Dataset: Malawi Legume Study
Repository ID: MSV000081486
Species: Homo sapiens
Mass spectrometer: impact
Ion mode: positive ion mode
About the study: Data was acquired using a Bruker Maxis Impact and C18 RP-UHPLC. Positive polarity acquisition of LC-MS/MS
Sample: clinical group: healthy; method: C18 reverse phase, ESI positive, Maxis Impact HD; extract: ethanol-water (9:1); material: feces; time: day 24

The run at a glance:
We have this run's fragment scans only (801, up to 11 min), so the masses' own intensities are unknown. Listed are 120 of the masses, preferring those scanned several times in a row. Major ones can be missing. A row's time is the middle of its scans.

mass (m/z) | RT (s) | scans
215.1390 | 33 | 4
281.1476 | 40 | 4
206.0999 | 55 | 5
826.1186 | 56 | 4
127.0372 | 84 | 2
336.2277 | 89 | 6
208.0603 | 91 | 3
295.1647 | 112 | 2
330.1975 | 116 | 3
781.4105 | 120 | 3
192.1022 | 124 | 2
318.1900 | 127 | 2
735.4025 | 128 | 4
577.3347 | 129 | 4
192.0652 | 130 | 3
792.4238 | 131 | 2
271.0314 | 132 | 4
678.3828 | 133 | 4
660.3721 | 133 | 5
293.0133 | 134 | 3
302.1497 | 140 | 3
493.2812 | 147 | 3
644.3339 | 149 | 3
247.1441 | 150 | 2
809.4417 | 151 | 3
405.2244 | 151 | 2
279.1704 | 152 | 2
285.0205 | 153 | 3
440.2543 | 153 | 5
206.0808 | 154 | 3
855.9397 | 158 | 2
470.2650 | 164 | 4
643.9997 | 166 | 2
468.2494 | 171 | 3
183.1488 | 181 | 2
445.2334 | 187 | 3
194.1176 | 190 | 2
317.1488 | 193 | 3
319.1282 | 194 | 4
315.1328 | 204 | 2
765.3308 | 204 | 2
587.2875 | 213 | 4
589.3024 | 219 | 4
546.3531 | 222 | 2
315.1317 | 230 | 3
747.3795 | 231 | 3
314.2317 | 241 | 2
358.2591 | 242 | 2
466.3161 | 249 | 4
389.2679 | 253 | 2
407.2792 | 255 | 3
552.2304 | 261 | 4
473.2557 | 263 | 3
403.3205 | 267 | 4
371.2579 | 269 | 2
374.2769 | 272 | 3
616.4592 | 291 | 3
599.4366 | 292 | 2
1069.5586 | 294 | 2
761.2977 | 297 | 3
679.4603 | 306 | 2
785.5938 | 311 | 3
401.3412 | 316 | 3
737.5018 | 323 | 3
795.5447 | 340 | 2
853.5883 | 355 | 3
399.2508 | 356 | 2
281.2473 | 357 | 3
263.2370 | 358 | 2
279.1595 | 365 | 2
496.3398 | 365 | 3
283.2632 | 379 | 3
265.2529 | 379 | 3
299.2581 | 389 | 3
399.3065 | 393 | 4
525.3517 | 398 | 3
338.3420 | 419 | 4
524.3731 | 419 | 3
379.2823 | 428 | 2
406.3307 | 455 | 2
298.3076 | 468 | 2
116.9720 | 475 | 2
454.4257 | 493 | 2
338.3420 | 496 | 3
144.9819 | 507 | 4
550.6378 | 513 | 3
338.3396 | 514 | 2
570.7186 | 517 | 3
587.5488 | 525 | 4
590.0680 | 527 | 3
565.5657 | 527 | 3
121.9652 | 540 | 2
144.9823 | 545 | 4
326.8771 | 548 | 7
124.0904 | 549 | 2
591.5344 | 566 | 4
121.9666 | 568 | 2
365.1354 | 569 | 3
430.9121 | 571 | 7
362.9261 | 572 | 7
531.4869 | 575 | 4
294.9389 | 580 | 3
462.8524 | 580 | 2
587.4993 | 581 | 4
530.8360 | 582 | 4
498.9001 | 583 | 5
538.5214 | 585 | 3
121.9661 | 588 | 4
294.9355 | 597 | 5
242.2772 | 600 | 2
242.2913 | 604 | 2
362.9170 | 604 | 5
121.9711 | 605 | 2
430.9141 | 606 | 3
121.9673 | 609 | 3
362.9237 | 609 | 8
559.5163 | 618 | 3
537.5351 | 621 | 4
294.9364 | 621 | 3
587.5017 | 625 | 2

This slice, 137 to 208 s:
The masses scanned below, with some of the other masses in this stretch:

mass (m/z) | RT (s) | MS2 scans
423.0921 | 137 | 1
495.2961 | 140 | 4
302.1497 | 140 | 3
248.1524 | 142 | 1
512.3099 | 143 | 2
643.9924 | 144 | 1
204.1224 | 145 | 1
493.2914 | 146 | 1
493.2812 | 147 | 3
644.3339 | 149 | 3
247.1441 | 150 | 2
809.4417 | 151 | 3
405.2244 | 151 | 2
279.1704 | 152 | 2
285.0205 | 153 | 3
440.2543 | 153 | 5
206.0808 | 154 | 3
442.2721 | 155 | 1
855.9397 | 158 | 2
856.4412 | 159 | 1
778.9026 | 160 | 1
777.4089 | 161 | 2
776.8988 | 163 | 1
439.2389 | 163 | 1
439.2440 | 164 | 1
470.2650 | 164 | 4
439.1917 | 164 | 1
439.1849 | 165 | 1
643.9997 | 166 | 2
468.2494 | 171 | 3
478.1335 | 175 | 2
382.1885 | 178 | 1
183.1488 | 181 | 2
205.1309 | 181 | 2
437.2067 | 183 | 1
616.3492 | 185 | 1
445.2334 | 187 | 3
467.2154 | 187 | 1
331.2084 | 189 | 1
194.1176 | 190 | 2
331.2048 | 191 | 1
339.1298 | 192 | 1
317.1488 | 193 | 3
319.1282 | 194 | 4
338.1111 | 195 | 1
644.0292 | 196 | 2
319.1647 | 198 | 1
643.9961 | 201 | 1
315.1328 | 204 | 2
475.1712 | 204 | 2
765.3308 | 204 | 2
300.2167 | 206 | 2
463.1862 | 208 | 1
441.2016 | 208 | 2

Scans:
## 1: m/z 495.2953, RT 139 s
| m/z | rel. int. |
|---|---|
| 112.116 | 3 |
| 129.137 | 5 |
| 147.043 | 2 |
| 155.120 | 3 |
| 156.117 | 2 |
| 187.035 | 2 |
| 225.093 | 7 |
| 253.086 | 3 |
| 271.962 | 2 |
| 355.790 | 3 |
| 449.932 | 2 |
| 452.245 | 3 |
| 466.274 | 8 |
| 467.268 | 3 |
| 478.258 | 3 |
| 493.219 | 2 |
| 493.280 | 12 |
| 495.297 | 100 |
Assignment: The ion is C28H39N4O4+. A better scan would help confirm this.

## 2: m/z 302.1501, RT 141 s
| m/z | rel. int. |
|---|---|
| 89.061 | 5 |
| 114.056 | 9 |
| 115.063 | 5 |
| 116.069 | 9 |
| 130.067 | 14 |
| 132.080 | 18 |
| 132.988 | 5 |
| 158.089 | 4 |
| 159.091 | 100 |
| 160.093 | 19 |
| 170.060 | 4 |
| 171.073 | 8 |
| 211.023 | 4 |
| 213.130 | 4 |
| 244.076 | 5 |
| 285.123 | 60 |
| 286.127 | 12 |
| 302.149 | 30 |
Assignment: Likely trp-pro, NC(Cc1c[nH]c2ccccc12)C(=O)N1CCCC1C(=O)O or a close isomer (C16H19N3O3, [M+H]+). Likely class: Carboxylic acids and derivatives. A better scan would help confirm this.
Peak formulas, by exact mass:
302.149 C16H20N3O3+ (precursor)
285.123 C16H17N2O3+ (NH3 lost)
170.060 C11H8NO+
159.091 C10H11N2+
132.080 C9H10N+
114.056 C5H8NO2+

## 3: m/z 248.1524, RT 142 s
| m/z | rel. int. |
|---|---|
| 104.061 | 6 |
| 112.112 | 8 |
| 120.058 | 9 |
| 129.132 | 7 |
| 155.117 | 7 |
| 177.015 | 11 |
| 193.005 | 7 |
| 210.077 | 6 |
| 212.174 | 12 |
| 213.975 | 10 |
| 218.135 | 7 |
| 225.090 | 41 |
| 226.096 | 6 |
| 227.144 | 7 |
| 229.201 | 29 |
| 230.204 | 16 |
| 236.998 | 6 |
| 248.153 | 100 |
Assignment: Low-mass fragments fit 112.112 C7H14N+. Formula: undetermined. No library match.

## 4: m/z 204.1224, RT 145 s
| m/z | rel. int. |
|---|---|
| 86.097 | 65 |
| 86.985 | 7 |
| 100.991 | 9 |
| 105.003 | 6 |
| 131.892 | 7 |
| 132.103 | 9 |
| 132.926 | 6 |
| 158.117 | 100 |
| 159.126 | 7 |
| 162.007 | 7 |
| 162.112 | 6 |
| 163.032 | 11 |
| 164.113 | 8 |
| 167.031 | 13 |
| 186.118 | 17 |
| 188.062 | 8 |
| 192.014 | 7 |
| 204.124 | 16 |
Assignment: The ion is C9H18NO4+. Likely class: Carboxylic acids and derivatives. A better scan would help confirm this.
Peak formulas, by exact mass:
204.124 C9H18NO4+ (precursor)
162.112 C7H16NO3+ (C2H2O lost)
158.117 C8H16NO2+ (CH2O2 lost)
132.103 C6H14NO2+ (C3H4O2 lost)
86.097 C5H12N+

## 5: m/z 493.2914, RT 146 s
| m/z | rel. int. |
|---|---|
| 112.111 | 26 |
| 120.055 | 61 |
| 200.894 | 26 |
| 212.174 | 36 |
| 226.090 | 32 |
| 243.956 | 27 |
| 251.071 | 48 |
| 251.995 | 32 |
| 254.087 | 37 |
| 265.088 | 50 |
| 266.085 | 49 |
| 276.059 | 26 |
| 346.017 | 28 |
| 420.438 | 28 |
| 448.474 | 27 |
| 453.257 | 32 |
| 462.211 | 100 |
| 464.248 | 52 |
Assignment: Low-mass fragments fit 112.111 C7H14N+. Formula: undetermined. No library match.

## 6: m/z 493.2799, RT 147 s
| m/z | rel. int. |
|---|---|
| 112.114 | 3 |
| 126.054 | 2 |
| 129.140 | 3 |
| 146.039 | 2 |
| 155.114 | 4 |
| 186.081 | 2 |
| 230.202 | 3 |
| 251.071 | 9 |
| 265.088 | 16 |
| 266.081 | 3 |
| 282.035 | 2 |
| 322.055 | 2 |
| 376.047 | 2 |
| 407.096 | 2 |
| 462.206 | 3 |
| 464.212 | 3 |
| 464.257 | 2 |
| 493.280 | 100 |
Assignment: Tentatively O=C1C2c3cc(ccc3OC2c2ccc(O)cc2)C2CC(O)=NCCCN1CCCCNCCCN2 or a related isomer (C28H36N4O4, [M+H]+). A better scan would help confirm this.
Peak formulas, by exact mass:
493.280 C28H37N4O4+ (precursor)
464.257 C27H34N3O4+ (CH3N lost)
266.081 C16H12NO3+
251.071 C16H11O3+
129.140 C7H17N2+
126.054 C6H8NO2+
Chance of each structure for C28H36N4O4 [M+H]+:
O=C1C2c3cc(ccc3OC2c2ccc(O)cc2)C2CC(O)=NCCCN1CCCCNCCCN2 (34%)
O=C1CC2NCCCNCCCCN(CCCN1)C(=O)C1c3c(cccc32)OC1c1ccc(O)cc1 (10%)
O=C1CC2NCCCNCCCCN(CCCN1)C(=O)C=Cc1ccc(O)c(c1)Oc1ccc2cc1 (5%)
other (51%)

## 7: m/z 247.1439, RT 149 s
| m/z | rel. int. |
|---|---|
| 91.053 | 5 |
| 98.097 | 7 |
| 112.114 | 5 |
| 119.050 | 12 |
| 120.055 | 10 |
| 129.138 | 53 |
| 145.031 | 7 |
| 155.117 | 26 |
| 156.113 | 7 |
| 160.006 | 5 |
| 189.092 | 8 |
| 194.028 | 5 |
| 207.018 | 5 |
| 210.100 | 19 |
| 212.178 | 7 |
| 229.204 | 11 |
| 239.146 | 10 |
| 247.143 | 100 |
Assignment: Tentative composition C14H19N2O2+. A better scan would help confirm this.

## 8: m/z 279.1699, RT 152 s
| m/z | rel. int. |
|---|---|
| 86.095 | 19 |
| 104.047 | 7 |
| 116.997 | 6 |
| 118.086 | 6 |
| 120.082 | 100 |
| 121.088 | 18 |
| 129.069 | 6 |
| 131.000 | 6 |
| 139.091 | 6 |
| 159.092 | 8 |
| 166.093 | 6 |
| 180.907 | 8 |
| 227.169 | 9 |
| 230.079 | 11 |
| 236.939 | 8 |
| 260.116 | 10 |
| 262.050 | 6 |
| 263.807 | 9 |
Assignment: The ion is C15H23N2O3+. Some main peaks are unassigned, so the spectrum may be mixed.

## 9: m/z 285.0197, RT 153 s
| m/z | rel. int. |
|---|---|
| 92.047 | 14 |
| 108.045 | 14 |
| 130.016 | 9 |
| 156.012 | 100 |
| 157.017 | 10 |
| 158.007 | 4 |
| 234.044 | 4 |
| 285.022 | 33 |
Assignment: [M+H]+ of C10H9ClN4O2S; best candidate, uncertain: Sulfachloropyridazine, Nc1ccc(S(=O)(=O)Nc2ccc(Cl)nn2)cc1. Likely class: Benzene and substituted derivatives. A better scan would help confirm this.
Peak formulas, by exact mass:
285.022 C10H10ClN4O2S+ (precursor)
156.012 C6H6NO2S+
130.016 C4H5ClN3+
108.045 C6H6NO+
Chance of each structure for C10H9ClN4O2S [M+H]+:
Sulfachloropyridazine, Nc1ccc(S(=O)(=O)Nc2ccc(Cl)nn2)cc1 (51%)
Sulfaclozine, Nc1ccc(S(=O)(=O)Nc2cncc(Cl)n2)cc1 (33%)
sulfachlorpyrazine, Nc1ccc(S(=O)(=O)Nc2cnc(Cl)cn2)cc1 (4%)
other (12%)

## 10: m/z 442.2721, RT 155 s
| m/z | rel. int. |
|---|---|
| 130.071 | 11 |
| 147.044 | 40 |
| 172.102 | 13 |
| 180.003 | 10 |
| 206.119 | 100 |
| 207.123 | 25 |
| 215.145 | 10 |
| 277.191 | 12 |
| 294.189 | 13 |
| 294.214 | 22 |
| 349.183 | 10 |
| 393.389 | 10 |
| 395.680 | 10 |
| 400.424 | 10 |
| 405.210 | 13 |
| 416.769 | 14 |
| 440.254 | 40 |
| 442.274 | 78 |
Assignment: Tentative composition C25H36N3O4+. A better scan would help confirm this.

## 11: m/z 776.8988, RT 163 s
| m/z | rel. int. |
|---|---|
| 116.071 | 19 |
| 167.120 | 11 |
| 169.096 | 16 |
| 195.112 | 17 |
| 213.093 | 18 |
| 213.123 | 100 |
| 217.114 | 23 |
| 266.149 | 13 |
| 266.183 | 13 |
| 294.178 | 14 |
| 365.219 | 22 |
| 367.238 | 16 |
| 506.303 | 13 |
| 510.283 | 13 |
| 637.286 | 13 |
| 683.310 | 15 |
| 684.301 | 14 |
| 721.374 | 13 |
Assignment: Low-mass fragments fit 116.071 C5H10NO2+. Formula: undetermined. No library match.

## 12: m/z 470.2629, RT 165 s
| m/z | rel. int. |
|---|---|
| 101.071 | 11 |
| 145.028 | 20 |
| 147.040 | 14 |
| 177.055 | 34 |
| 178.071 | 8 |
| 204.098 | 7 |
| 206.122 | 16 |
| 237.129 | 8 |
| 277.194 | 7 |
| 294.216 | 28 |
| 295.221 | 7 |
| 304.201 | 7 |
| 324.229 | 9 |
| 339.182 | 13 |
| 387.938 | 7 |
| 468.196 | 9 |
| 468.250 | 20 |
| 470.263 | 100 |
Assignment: Likely formula C26H35N3O5 ([M+H]+, ion C26H36N3O5+). A better scan would help confirm this.
Peak formulas, by exact mass:
470.263 C26H36N3O5+ (precursor)
324.229 C17H30N3O3+
304.201 C17H26N3O2+
294.216 C16H28N3O2+
277.194 C21H25+
237.129 C17H17O+
204.098 C7H14N3O4+
178.071 C6H12NO5+
177.055 C10H9O3+
147.040 C4H7N2O4+
145.028 C9H5O2+
101.071 C4H9N2O+

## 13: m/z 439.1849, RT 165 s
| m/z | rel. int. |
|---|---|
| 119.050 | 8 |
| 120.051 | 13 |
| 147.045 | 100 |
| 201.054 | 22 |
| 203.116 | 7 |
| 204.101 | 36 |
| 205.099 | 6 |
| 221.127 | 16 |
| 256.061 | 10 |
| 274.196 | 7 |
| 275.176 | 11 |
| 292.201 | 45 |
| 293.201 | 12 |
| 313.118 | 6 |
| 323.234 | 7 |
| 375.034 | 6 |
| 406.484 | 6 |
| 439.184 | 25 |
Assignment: Tentative composition C24H27N2O6+. A better scan would help confirm this.
Peak formulas, by exact mass:
439.184 C24H27N2O6+ (precursor)
313.118 C17H17N2O4+
293.201 C20H25N2+
275.176 C16H23N2O2+
256.061 C14H10NO4+
221.127 C12H17N2O2+
205.099 C11H13N2O2+
204.101 C12H14NO2+
201.054 C12H9O3+
147.045 C9H7O2+
119.050 C8H7O+

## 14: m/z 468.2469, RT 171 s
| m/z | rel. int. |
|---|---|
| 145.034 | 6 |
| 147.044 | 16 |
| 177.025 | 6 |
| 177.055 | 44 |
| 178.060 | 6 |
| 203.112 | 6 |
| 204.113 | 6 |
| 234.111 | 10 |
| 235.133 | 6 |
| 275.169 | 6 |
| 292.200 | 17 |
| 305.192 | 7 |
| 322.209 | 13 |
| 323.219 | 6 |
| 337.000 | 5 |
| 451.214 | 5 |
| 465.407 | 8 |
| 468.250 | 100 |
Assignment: Tentative composition C26H34N3O5+.
Peak formulas, by exact mass:
468.250 C26H34N3O5+ (precursor)
305.192 C22H25O+
292.200 C16H26N3O2+
235.133 C14H19O3+
234.111 C13H16NO3+
204.113 C11H14N3O+
177.055 C10H9O3+
147.044 C9H7O2+
Chance of each structure for C26H33N3O5 [M+H]+:
COc1cc(C=CC(=O)NCCCNCCCCNC(=O)C=Cc2ccc(O)cc2)ccc1O (20%)
COc1cc(C=CC(=O)N(CCCN)CCCCNC(=O)C=Cc2ccc(O)cc2)ccc1O (5%)
other (75%)

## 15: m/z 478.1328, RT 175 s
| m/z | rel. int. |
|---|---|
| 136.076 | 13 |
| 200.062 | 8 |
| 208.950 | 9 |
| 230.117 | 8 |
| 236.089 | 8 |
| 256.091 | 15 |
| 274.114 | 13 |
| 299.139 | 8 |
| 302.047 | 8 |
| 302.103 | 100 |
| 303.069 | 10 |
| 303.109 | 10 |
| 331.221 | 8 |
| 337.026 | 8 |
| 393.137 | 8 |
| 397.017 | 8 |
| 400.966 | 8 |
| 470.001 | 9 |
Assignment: Tentative composition C22H24NO11+. A better scan would help confirm this.
Peak formulas, by exact mass:
303.069 C12H15O9+
302.103 C16H16NO5+
230.117 C14H16NO2+
136.076 C8H10NO+

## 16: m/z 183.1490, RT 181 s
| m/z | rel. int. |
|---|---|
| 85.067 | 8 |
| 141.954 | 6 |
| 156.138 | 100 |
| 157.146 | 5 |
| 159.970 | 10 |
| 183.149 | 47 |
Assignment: Likely formula C10H18N2O ([M+H]+, ion C10H19N2O+). A better scan would help confirm this.
Peak formulas, by exact mass:
183.149 C10H19N2O+ (precursor)
156.138 C9H18NO+ (HCN lost)

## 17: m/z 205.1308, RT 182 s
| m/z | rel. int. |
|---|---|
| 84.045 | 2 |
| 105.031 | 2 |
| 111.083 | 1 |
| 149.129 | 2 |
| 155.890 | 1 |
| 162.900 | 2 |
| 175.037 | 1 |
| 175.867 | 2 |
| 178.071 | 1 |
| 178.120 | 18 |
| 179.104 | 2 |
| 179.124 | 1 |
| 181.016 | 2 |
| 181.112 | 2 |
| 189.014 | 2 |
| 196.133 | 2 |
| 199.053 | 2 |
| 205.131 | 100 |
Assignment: Comes out with scan 16, and together they fit one molecule, C10H18N2O, as [M+H]+ there and [M+Na]+ here. That would make the ion C10H18N2NaO+.
Peak formulas, by exact mass:
205.131 C10H18N2NaO+ (precursor)
178.120 C9H17NNaO+ (HCN lost)
105.031 C5H6NaO+
84.045 C4H6NO+

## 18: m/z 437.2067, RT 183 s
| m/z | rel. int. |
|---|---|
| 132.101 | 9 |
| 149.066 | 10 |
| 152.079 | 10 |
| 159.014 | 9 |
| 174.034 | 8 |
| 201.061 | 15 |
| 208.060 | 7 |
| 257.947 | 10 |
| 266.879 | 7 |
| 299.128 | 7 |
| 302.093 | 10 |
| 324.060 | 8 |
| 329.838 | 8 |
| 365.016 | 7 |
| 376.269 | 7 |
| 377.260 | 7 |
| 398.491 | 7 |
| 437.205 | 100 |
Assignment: Tentative composition C23H30N2NaO5+. A better scan would help confirm this.

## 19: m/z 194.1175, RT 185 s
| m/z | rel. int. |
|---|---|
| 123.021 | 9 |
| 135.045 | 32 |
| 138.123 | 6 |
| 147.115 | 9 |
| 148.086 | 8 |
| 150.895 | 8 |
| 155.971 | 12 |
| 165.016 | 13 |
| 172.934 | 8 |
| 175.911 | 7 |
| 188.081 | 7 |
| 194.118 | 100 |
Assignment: Tentative composition C11H16NO2+.

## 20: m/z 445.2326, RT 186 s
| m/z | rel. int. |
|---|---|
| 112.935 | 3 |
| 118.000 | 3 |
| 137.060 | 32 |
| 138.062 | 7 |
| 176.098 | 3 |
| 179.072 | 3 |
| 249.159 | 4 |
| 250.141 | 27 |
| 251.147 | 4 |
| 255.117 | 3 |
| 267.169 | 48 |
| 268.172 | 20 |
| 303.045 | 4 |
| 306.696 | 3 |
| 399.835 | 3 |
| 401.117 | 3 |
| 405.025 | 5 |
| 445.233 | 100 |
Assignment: Likely formula C24H32N2O6 ([M+H]+, ion C24H33N2O6+).
Peak formulas, by exact mass:
445.233 C24H33N2O6+ (precursor)
267.169 C14H23N2O3+
249.159 C14H21N2O2+
137.060 C8H9O2+
Chance of each structure for C24H32N2O6 [M+H]+:
JBIR-94, COc1cc(CCC(=O)NCCCCNC(=O)CCc2ccc(O)c(OC)c2)ccc1O (43%)
other (57%)

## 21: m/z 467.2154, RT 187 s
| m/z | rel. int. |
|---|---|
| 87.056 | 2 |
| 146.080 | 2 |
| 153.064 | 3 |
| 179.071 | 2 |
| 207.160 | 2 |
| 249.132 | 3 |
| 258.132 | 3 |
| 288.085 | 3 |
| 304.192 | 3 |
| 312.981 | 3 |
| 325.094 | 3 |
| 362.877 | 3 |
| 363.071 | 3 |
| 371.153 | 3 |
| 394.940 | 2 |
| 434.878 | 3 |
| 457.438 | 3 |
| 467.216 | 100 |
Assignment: Elutes with scan 20, and together they fit one molecule, C24H32N2O6, as [M+H]+ there and [M+Na]+ here. The ion is then C24H32N2NaO6+.

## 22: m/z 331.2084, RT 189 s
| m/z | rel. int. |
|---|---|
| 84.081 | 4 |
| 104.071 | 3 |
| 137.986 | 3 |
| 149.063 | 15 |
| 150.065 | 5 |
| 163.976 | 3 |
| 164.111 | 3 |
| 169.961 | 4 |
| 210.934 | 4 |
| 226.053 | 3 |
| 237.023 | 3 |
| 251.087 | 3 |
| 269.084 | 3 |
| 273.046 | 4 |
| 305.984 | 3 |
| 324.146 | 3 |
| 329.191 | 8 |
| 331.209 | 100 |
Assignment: Low-mass fragments fit 104.071 C4H10NO2+, 84.081 C5H10N+. Possible markers: 84.081 (lysine or pipecolate immonium). Formula: undetermined. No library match.

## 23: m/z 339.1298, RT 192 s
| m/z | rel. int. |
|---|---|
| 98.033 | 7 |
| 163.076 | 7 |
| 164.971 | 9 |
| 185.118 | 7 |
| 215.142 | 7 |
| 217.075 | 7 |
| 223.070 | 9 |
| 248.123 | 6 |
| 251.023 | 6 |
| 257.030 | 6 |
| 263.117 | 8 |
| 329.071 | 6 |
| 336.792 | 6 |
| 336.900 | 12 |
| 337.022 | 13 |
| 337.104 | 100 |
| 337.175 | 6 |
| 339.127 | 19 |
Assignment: The ion is C17H20N2NaO4+. This ion alone may not settle the call. Some main peaks are unassigned, so the spectrum may be mixed.

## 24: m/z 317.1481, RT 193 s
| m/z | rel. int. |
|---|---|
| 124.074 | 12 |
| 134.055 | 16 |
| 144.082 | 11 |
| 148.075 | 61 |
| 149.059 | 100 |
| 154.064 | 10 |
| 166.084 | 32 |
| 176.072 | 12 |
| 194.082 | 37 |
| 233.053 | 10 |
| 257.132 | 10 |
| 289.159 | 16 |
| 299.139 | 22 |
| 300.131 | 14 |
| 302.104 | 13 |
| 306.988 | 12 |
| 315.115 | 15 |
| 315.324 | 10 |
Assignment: The ion is C17H21N2O4+. A better scan would help confirm this.
Peak formulas, by exact mass:
299.139 C17H19N2O3+ (H2O lost)
194.082 C10H12NO3+
176.072 C10H10NO2+
154.064 C11H8N+
149.059 C9H9O2+
148.075 C9H10NO+
144.082 C10H10N+
124.074 C7H10NO+

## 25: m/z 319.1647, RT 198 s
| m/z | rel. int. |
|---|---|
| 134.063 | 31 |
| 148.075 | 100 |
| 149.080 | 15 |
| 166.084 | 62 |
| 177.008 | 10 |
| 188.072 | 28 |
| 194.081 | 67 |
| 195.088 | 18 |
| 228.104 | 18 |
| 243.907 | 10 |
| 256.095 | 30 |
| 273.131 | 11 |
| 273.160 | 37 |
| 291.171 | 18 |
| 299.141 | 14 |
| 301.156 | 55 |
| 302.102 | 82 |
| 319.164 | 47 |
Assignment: Likely formula C17H22N2O4 ([M+H]+, ion C17H23N2O4+).
Peak formulas, by exact mass:
319.164 C17H23N2O4+ (precursor)
301.156 C17H21N2O3+ (H2O lost)
291.171 C16H23N2O3+ (CO lost)
273.160 C16H21N2O2+ (CH2O2 lost)
194.081 C10H12NO3+
188.072 C11H10NO2+
148.075 C9H10NO+

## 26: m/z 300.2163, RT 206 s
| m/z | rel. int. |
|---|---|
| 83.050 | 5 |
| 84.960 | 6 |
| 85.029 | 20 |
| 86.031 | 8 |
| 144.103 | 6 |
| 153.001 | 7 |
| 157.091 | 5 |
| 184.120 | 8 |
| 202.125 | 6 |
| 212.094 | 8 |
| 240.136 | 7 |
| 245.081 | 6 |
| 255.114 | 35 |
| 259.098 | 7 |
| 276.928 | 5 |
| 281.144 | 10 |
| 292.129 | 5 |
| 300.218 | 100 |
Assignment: Tentative composition C16H30NO4+. A better scan would help confirm this.

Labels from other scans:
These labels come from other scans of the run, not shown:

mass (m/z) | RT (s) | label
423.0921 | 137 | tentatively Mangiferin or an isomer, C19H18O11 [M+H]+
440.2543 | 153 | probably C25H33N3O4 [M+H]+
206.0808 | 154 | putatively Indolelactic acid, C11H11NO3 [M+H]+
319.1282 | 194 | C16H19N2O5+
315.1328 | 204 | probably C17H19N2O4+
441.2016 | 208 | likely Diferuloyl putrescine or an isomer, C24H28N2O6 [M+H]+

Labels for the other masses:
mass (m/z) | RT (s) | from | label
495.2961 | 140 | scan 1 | probably C28H39N4O4+
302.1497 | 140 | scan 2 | likely trp-pro or an isomer, C16H19N3O3 [M+H]+
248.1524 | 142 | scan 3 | unknown
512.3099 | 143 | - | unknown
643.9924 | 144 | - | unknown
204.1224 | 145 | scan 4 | probably C9H18NO4+
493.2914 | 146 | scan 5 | unknown
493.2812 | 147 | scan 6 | tentatively O=C1C2c3cc(ccc3OC2c2ccc(O)cc2)C2CC(O)=NCCCN1CCCCNCCCN2 or an isomer, C28H36N4O4 [M+H]+
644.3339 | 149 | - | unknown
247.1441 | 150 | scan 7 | tentatively C14H19N2O2+
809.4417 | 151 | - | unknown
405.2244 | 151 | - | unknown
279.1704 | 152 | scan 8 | probably C15H23N2O3+ (the spectrum may be mixed)
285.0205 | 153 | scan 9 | tentatively Sulfachloropyridazine, C10H9ClN4O2S [M+H]+, often an added standard
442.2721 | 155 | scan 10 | tentatively C25H36N3O4+
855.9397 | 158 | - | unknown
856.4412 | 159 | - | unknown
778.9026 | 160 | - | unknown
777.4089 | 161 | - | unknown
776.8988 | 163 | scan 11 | unknown
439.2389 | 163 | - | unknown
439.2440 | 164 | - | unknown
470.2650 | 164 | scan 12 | probably C26H35N3O5 [M+H]+
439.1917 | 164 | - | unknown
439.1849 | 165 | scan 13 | tentatively C24H27N2O6+
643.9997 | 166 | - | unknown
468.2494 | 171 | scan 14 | tentatively C26H34N3O5+
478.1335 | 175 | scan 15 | tentatively C22H24NO11+
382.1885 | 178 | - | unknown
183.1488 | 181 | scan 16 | probably C10H18N2O [M+H]+
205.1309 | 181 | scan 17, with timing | probably [M+Na]+ of the molecule that gives 183.1488 (C10H18N2O)
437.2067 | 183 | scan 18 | tentatively C23H30N2NaO5+
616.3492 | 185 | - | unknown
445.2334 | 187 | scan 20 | probably C24H32N2O6 [M+H]+
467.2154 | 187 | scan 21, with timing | probably [M+Na]+ of the molecule that gives 445.2334 (C24H32N2O6)
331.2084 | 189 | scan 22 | unknown
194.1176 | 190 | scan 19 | tentatively C11H16NO2+
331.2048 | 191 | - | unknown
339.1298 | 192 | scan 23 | probably C17H20N2NaO4+ (the spectrum may be mixed)
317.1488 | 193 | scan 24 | probably C17H21N2O4+
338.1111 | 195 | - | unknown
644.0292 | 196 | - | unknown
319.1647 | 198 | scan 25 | probably C17H22N2O4 [M+H]+
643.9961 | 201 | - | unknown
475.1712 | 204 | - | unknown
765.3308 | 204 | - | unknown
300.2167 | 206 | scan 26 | tentatively C16H30NO4+
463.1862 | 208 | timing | probably [M+Na]+ of the molecule that gives 441.2016 (likely Diferuloyl putrescine or an isomer)

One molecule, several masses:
- At 181 s, 2 masses probably come from one molecule, C10H18N2O: 183.1488 [M+H]+ and 205.1309 [M+Na]+.
- At 187 s, 2 masses probably come from one molecule, C24H32N2O6: 445.2334 [M+H]+ and 467.2154 [M+Na]+.
- At 208 s, 2 masses probably come from one molecule, likely Diferuloyl putrescine or an isomer (C24H28N2O6): 441.2016 [M+H]+ and 463.1862 [M+Na]+.